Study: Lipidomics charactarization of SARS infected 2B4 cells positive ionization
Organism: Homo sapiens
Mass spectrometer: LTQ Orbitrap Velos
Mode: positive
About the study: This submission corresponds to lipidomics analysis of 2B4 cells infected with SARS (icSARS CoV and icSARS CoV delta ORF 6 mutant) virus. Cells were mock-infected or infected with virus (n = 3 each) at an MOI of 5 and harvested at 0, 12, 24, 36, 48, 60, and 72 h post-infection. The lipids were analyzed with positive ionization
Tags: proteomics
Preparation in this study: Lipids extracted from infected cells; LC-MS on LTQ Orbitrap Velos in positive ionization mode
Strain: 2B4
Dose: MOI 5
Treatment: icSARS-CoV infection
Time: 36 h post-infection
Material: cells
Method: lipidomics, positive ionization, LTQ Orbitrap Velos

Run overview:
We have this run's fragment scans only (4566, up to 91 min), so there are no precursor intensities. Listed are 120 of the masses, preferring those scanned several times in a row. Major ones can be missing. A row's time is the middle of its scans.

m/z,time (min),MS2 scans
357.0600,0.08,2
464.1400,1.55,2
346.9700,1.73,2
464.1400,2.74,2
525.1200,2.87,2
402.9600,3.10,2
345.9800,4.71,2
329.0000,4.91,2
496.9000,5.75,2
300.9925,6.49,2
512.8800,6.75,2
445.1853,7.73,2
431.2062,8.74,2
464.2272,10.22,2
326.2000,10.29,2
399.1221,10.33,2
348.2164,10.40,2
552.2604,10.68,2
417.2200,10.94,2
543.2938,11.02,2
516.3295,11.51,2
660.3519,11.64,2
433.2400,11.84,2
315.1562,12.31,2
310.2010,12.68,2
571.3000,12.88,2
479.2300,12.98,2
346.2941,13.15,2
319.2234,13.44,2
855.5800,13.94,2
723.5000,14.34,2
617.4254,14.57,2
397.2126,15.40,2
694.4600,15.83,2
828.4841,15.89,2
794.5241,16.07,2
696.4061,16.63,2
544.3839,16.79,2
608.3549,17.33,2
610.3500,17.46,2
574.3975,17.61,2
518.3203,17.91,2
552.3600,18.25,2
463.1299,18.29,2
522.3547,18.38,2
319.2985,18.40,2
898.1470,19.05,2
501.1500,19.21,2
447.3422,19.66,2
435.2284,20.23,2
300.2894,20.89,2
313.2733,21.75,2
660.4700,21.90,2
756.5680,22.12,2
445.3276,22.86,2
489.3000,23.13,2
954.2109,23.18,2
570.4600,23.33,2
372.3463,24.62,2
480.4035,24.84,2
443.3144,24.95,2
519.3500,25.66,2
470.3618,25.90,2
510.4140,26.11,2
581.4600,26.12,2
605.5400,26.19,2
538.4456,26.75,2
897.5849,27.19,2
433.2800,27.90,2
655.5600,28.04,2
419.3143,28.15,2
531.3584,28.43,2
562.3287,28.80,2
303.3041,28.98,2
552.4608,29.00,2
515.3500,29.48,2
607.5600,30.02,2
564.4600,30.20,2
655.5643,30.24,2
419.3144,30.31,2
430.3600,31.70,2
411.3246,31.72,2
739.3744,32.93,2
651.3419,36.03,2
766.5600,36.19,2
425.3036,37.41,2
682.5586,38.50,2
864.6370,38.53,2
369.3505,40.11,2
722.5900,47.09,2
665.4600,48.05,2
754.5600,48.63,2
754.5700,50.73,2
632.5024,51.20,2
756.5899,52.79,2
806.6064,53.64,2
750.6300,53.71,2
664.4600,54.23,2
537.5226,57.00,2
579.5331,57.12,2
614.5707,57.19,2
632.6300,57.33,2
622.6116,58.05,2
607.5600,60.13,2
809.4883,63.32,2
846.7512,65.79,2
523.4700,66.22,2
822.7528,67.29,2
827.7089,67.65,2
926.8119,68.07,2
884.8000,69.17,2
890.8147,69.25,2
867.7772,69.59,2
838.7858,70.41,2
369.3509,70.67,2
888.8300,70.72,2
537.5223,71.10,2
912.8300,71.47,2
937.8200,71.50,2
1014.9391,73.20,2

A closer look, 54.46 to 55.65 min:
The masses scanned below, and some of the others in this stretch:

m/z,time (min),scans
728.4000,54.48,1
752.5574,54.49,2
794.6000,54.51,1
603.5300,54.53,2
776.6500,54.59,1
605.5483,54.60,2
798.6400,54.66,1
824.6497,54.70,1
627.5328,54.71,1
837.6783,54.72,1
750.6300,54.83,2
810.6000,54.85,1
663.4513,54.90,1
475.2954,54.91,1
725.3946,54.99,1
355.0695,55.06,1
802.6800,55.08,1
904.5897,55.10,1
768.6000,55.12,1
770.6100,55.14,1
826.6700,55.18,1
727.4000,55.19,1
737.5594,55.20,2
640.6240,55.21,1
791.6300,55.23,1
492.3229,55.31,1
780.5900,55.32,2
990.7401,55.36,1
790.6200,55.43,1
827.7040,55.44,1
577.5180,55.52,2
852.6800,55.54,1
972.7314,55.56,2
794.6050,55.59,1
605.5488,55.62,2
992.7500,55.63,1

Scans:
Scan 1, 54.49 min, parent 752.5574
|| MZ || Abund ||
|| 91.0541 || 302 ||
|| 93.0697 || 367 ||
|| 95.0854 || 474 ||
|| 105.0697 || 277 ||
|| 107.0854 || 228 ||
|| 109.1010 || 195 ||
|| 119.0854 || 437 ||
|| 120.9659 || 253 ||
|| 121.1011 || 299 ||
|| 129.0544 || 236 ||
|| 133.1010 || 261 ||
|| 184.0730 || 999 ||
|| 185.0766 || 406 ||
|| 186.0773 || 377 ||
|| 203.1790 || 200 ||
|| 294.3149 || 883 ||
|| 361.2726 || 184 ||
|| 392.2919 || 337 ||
The ion is C43H79NO7P+.
Peak assignments: 91.0541 = C7H7+; 93.0697 = C7H9+; 95.0854 = C7H11+; 105.0697 = C8H9+; 107.0854 = C8H11+; 109.1010 = C8H13+; 119.0854 = C9H11+; 121.1011 = C9H13+; 129.0544 = C6H9O3+; 133.1010 = C10H13+; 184.0730 = C5H15NO4P+; 203.1790 = C15H23+; 294.3149 = C20H40N+; 361.2726 = C23H37O3+; 392.2919 = C20H43NO4P+

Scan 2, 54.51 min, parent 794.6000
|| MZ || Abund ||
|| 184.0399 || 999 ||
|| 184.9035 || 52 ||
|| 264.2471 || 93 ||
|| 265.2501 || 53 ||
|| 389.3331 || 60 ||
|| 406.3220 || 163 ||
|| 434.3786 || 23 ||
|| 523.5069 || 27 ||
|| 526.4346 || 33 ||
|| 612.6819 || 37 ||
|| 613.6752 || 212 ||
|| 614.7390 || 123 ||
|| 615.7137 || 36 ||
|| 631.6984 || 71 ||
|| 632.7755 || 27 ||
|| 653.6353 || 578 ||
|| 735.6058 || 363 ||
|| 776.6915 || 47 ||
Best ion formula, uncertain: C46H85NO7P+. A better scan would help confirm this.
Peak assignments: 184.0399 = C11H6NO2+; 735.6058 = C45H84O5P+

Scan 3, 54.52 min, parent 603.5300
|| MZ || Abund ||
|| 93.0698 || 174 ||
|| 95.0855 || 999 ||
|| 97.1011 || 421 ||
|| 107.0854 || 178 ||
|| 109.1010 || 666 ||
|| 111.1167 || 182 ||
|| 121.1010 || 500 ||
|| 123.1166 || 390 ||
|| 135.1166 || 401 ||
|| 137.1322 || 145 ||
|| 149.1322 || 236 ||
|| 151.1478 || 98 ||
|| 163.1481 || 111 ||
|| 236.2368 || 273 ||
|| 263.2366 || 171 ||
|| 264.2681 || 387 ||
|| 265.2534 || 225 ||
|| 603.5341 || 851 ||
C39H71O4+; most likely C39H72O5 as [M+H-H2O]+. No structure assigned. Likely class: Glycerolipids.
Peak assignments: 93.0698 = C7H9+; 95.0855 = C7H11+; 97.1011 = C7H13+; 107.0854 = C8H11+; 109.1010 = C8H13+; 111.1167 = C8H15+; 121.1010 = C9H13+; 123.1166 = C9H15+; 135.1166 = C10H15+; 137.1322 = C10H17+; 149.1322 = C11H17+; 151.1478 = C11H19+; 163.1481 = C12H19+; 263.2366 = C18H31O+; 265.2534 = C18H33O+; 603.5341 = C39H71O4+ precursor

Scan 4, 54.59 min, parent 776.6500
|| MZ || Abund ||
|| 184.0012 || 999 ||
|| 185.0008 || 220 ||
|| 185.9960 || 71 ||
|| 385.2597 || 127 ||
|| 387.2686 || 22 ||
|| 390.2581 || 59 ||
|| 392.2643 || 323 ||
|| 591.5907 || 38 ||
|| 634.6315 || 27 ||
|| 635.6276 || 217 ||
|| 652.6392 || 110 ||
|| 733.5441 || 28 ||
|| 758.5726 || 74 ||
Probably PE O-39:0, C44H90NO7P, as [M+H]+.
Peak assignments: 184.0012 = C3H7NO6P+

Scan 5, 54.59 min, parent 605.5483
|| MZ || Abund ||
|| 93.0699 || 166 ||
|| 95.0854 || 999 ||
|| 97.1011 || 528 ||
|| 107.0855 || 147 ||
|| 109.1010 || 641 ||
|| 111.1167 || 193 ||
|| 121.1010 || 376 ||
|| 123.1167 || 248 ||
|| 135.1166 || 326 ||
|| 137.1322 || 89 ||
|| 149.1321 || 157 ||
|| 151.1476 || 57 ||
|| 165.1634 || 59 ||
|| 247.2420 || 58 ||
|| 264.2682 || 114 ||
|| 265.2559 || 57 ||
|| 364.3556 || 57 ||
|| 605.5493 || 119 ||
C39H73O4+; most likely C39H74O5 as [M+H-H2O]+. No structure assigned.
Peak assignments: 93.0699 = C7H9+; 95.0854 = C7H11+; 97.1011 = C7H13+; 107.0855 = C8H11+; 109.1010 = C8H13+; 111.1167 = C8H15+; 121.1010 = C9H13+; 123.1167 = C9H15+; 135.1166 = C10H15+; 137.1322 = C10H17+; 149.1321 = C11H17+; 151.1476 = C11H19+; 165.1634 = C12H21+; 247.2420 = C18H31+; 605.5493 = C39H73O4+ precursor

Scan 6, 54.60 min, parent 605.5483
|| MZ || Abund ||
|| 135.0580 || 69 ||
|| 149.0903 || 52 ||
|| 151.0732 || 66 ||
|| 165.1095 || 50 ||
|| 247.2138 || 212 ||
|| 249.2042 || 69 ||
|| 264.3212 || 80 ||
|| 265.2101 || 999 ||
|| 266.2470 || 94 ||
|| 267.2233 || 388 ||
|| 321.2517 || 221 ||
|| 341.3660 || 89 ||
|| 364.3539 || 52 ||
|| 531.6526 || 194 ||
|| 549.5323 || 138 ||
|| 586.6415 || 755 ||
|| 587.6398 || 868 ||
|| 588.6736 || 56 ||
Best ion formula, uncertain: C39H73O4+. Some main peaks are unassigned, so the spectrum may be mixed.

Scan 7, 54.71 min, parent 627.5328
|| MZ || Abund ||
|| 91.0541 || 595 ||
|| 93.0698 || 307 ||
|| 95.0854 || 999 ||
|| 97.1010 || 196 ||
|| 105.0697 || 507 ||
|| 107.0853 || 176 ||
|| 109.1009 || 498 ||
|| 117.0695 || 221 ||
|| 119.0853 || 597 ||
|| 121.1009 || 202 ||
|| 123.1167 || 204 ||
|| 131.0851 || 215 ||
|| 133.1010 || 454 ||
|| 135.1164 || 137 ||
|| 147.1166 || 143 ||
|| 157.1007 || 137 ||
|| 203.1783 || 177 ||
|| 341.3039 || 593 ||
C41H71O4+; most likely C41H72O5 as [M+H-H2O]+. No structure assigned.
Peak assignments: 91.0541 = C7H7+; 93.0698 = C7H9+; 95.0854 = C7H11+; 97.1010 = C7H13+; 105.0697 = C8H9+; 107.0853 = C8H11+; 109.1009 = C8H13+; 117.0695 = C9H9+; 119.0853 = C9H11+; 121.1009 = C9H13+; 123.1167 = C9H15+; 131.0851 = C10H11+; 133.1010 = C10H13+; 135.1164 = C10H15+; 147.1166 = C11H15+; 157.1007 = C12H13+; 203.1783 = C15H23+; 341.3039 = C21H41O3+

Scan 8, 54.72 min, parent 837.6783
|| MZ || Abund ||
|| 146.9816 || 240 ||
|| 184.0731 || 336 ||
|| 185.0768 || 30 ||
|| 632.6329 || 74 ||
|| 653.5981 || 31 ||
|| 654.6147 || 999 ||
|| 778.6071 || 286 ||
Probably SM 42:1;O2, C47H95N2O6P, as [M+Na]+.
Peak assignments: 146.9816 = C2H5NaO4P+; 778.6071 = C44H86NNaO6P+

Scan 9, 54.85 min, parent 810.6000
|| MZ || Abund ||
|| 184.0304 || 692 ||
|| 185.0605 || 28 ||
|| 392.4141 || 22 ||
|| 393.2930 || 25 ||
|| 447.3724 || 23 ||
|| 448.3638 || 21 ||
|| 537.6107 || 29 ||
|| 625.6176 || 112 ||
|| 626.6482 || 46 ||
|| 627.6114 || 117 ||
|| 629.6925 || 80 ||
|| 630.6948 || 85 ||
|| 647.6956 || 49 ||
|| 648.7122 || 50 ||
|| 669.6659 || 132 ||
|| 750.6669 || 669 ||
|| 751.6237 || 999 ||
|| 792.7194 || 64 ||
Best ion formula, uncertain: C46H85NO8P+. Some main peaks are unassigned, so the spectrum may be mixed.

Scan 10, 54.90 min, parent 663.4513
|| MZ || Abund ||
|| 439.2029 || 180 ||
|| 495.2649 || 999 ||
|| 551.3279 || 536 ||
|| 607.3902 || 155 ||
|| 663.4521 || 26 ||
Neutral formula C42H63O4P ([M+H]+); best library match Tris(2,4-di-tert-butylphenyl)phosphate, SMILES CC(C)(C)c1ccc(OP(=O)(Oc2ccc(C(C)(C)C)cc2C(C)(C)C)Oc2ccc(C(C)(C)C)cc2C(C)(C)C)c(C(C)(C)C)c1.
Peak assignments: 439.2029 = C26H32O4P+; 495.2649 = C30H40O4P+; 551.3279 = C34H48O4P+; 607.3902 = C38H56O4P+; 663.4521 = C42H64O4P+ precursor

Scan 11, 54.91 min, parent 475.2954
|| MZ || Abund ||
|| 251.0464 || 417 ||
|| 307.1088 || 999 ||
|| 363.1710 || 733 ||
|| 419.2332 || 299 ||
C28H44O4P+; most likely C28H43O4P as [M+H]+. No structure assigned. Likely class: Organic phosphoric acids and derivatives.
Peak assignments: 251.0464 = C12H12O4P+; 307.1088 = C16H20O4P+; 363.1710 = C20H28O4P+; 419.2332 = C24H36O4P+
Ranked candidates for C28H43O4P [M+H]+: 36% bis(2,4-ditert-butylphenyl) hydrogen phosphate, CC(C)(C)c1ccc(OP(=O)(O)Oc2ccc(C(C)(C)C)cc2C(C)(C)C)c(C(C)(C)C)c1; 64% none of these

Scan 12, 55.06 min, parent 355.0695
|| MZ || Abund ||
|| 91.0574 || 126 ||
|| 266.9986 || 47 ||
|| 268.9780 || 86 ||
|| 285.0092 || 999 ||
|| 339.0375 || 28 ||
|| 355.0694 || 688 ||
Reads as siloxane background ion.

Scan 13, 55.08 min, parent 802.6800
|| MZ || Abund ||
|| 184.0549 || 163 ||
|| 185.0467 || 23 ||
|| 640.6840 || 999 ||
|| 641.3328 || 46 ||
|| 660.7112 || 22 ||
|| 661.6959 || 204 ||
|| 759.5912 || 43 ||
Best ion formula, uncertain: C46H92NO9+. A better scan would help confirm this.

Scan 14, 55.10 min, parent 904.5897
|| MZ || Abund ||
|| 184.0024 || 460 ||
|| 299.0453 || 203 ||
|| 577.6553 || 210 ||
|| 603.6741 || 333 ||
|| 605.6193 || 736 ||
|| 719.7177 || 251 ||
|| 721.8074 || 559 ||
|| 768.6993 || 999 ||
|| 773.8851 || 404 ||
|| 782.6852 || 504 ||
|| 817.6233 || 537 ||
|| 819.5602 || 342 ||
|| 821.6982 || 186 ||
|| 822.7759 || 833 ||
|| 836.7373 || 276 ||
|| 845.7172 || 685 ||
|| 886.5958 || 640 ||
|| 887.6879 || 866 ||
Best ion formula, uncertain: C47H87NO13P+. Some main peaks are unassigned, so the spectrum may be mixed.

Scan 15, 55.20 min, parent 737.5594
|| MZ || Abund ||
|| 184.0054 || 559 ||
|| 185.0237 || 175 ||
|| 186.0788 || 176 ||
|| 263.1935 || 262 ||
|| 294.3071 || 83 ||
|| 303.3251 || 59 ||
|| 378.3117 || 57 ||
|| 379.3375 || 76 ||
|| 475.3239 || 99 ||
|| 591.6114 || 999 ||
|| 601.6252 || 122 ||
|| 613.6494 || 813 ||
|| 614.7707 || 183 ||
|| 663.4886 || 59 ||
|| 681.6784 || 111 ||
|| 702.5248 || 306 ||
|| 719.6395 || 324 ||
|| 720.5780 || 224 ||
Best ion formula, uncertain: C42H78N2O6P+. A better scan would help confirm this. Some main peaks are unassigned, so the spectrum may be mixed.

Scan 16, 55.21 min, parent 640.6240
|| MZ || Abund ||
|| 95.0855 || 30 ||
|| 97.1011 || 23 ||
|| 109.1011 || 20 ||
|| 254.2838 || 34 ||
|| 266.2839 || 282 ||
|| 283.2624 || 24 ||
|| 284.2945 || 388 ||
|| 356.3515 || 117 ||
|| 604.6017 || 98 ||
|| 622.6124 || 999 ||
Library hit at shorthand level: Cer 40:0;O3 | C40H81NO4 | [M+H]+.
Peak assignments: 95.0855 = C7H11+; 97.1011 = C7H13+; 109.1011 = C8H13+; 254.2838 = C17H36N+; 266.2839 = C18H36N+; 284.2945 = C18H38NO+; 356.3515 = C22H46NO2+; 604.6017 = C40H78NO2+; 622.6124 = C40H80NO3+

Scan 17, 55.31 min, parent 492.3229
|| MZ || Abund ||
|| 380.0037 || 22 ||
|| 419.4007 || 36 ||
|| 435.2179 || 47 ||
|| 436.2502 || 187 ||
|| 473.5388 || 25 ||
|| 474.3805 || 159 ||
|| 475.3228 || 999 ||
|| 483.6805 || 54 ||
Best ion formula, uncertain: C28H47NO4P+. Another ion of the same compound would help confirm this.
Peak assignments: 475.3228 = C28H46NO3P+•

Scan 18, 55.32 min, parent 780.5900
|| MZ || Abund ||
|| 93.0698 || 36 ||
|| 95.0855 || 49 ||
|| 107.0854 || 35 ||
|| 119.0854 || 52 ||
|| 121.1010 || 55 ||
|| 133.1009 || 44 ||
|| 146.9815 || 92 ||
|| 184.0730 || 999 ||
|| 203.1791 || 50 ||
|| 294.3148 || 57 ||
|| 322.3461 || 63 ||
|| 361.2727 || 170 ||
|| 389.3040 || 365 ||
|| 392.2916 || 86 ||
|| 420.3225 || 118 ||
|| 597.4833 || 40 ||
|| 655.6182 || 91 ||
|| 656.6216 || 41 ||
The ion is C45H83NO7P+.
Peak assignments: 95.0855 = C7H11+; 119.0854 = C9H11+; 121.1010 = C9H13+; 133.1009 = C10H13+; 184.0730 = C5H15NO4P+; 203.1791 = C15H23+; 294.3148 = C20H40N+; 322.3461 = C22H44N+; 361.2727 = C23H37O3+; 389.3040 = C25H41O3+; 392.2916 = C20H43NO4P+; 420.3225 = C22H47NO4P+

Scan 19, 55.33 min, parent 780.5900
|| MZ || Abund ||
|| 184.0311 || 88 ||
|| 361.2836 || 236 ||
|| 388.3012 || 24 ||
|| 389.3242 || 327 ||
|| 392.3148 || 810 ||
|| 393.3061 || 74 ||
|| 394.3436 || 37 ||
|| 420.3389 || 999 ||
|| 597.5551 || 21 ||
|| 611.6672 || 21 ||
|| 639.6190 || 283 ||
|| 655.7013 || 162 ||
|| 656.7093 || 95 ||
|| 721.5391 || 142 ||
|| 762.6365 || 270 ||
Best ion formula, uncertain: C45H83NO7P+. A better scan would help confirm this.
Peak assignments: 392.3148 = C24H42NO3+; 721.5391 = C42H76NO6P+•

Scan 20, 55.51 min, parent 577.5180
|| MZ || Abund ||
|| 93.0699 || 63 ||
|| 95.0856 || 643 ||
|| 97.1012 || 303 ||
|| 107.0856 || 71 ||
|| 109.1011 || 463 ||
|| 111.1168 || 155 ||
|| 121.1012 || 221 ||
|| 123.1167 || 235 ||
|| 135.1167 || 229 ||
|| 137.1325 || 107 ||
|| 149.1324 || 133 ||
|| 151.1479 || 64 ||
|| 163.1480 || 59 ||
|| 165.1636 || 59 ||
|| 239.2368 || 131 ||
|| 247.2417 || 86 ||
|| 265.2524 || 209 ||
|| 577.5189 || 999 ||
The ion is C37H69O4+.
Peak assignments: 93.0699 = C7H9+; 95.0856 = C7H11+; 97.1012 = C7H13+; 107.0856 = C8H11+; 109.1011 = C8H13+; 111.1168 = C8H15+; 121.1012 = C9H13+; 123.1167 = C9H15+; 135.1167 = C10H15+; 137.1325 = C10H17+; 149.1324 = C11H17+; 151.1479 = C11H19+; 163.1480 = C12H19+; 165.1636 = C12H21+; 239.2368 = C16H31O+; 247.2417 = C18H31+; 265.2524 = C18H33O+; 577.5189 = C37H69O4+ precursor

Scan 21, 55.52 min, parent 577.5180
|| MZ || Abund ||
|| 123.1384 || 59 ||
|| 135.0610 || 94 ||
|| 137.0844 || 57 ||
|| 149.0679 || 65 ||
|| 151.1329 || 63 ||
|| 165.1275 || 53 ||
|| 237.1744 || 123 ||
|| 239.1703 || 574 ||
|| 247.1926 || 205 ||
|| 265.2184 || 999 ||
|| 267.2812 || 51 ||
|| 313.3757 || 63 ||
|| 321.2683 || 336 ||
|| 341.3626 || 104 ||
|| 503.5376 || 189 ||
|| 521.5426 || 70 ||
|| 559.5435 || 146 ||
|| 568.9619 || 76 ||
Best ion formula, uncertain: C37H69O4+. A better scan would help confirm this.

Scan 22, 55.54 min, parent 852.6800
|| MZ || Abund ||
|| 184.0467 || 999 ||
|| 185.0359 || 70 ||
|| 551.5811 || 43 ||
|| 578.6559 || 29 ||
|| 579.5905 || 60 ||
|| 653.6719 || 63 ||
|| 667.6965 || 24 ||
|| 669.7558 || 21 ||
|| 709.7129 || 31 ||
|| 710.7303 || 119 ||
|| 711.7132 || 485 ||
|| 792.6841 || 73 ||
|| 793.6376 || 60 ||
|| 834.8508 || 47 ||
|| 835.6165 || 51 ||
Best ion formula, uncertain: C50H95NO7P+. A better scan would help confirm this.

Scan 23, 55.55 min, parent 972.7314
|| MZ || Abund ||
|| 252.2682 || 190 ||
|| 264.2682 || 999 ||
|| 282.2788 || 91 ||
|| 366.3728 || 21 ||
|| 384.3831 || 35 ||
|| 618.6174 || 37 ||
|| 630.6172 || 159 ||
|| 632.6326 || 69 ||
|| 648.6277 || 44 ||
C54H102NO13+; most likely C54H101NO13 as [M+H]+. No structure assigned. Likely class: Sphingolipids.
Peak assignments: 252.2682 = C17H34N+; 264.2682 = C18H34N+; 282.2788 = C18H36NO+; 630.6172 = C42H80NO2+; 632.6326 = C42H82NO2+; 648.6277 = C42H82NO3+

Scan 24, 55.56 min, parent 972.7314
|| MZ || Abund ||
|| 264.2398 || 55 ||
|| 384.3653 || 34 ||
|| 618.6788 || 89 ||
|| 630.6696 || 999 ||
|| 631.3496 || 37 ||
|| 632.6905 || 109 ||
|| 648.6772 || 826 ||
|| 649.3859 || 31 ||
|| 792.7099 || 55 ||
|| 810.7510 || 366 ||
C54H102NO13+; most likely C54H101NO13 as [M+H]+. No structure assigned. Likely class: Sphingolipids. A better scan would help confirm this.
Peak assignments: 792.7099 = C49H94NO6+; 810.7510 = C50H100NO6+

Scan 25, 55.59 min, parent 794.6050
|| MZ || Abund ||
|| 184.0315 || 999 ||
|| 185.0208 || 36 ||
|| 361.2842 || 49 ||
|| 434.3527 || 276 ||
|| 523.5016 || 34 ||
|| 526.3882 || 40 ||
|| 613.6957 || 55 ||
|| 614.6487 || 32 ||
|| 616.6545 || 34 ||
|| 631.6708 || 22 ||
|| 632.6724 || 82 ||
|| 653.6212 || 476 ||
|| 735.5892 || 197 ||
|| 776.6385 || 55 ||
A weak lead: PC O-38:5, C46H84NO7P, [M+H]+.
Peak assignments: 526.3882 = C26H57NO7P+; 653.6212 = C45H81O2+; 735.5892 = C44H82NO5P+•

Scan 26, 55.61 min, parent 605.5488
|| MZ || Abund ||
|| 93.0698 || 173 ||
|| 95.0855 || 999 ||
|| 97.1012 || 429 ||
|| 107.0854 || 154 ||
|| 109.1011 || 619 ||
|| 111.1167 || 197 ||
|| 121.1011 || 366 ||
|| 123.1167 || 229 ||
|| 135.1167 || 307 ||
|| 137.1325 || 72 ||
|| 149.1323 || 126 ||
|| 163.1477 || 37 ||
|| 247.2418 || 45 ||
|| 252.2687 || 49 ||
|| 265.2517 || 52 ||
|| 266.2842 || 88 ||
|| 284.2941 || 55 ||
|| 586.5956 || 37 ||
C39H73O4+; most likely C39H74O5 as [M+H-H2O]+. No structure assigned.
Peak assignments: 93.0698 = C7H9+; 95.0855 = C7H11+; 97.1012 = C7H13+; 107.0854 = C8H11+; 109.1011 = C8H13+; 111.1167 = C8H15+; 121.1011 = C9H13+; 123.1167 = C9H15+; 135.1167 = C10H15+; 137.1325 = C10H17+; 149.1323 = C11H17+; 247.2418 = C18H31+; 265.2517 = C18H33O+

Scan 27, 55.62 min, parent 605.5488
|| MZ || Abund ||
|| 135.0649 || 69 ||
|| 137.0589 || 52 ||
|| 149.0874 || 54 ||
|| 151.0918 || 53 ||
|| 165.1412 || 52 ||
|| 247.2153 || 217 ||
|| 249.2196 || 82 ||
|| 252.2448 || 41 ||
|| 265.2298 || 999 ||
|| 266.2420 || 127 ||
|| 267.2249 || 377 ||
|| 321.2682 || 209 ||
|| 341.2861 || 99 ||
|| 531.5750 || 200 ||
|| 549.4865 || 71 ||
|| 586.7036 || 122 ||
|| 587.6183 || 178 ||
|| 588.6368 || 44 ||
Best ion formula, uncertain: C39H73O4+. A better scan would help confirm this.

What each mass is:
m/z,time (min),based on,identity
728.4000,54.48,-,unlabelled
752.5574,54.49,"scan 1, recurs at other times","C43H79NO7P+ (perhaps background, or a peak's tail)"
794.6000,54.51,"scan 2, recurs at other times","tentatively C46H85NO7P+ (perhaps background, or a peak's tail)"
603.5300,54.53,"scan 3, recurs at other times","probably C39H72O5 [M+H-H2O]+ (perhaps background, or a peak's tail)"
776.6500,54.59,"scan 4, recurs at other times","likely PE O-39:0, C44H90NO7P [M+H]+ (perhaps background, or a peak's tail)"
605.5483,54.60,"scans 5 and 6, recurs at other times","probably C39H74O5 [M+H-H2O]+ (perhaps background, or a peak's tail)"
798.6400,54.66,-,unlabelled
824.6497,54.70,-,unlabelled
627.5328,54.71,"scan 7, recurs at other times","probably C41H72O5 [M+H-H2O]+ (perhaps background, or a peak's tail)"
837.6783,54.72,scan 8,"likely SM 42:1;O2, C47H95N2O6P [M+Na]+"
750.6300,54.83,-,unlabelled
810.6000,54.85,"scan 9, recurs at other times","tentatively C46H85NO8P+ (the spectrum may be mixed) (perhaps background, or a peak's tail)"
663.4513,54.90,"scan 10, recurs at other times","putatively Tris(2,4-di-tert-butylphenyl)phosphate, C42H63O4P [M+H]+, usually a lab contaminant (perhaps background, or a peak's tail)"
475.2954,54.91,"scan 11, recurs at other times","probably C28H43O4P [M+H]+ (perhaps background, or a peak's tail)"
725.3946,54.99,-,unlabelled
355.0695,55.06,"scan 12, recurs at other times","probably a siloxane background ion (perhaps background, or a peak's tail)"
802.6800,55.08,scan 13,tentatively C46H92NO9+
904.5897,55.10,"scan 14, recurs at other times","tentatively C47H87NO13P+ (the spectrum may be mixed) (perhaps background, or a peak's tail)"
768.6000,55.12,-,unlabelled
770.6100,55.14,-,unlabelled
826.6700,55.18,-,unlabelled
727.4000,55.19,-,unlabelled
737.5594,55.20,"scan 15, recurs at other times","tentatively C42H78N2O6P+ (the spectrum may be mixed) (perhaps background, or a peak's tail)"
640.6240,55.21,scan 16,"putatively Cer 40:0;O3, C40H81NO4 [M+H]+"
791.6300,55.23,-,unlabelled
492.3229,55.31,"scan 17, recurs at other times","tentatively C28H47NO4P+ (perhaps background, or a peak's tail)"
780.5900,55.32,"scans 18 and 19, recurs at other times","C45H83NO7P+ (perhaps background, or a peak's tail)"
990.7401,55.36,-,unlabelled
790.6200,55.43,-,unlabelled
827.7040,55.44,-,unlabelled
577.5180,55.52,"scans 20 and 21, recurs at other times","C37H69O4+ (perhaps background, or a peak's tail)"
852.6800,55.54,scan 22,tentatively C50H95NO7P+
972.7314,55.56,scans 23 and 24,probably C54H101NO13 [M+H]+
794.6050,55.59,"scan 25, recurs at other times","tentatively PC O-38:5, C46H84NO7P [M+H]+ (perhaps background, or a peak's tail)"
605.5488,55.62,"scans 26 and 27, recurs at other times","probably C39H74O5 [M+H-H2O]+ (perhaps background, or a peak's tail)"
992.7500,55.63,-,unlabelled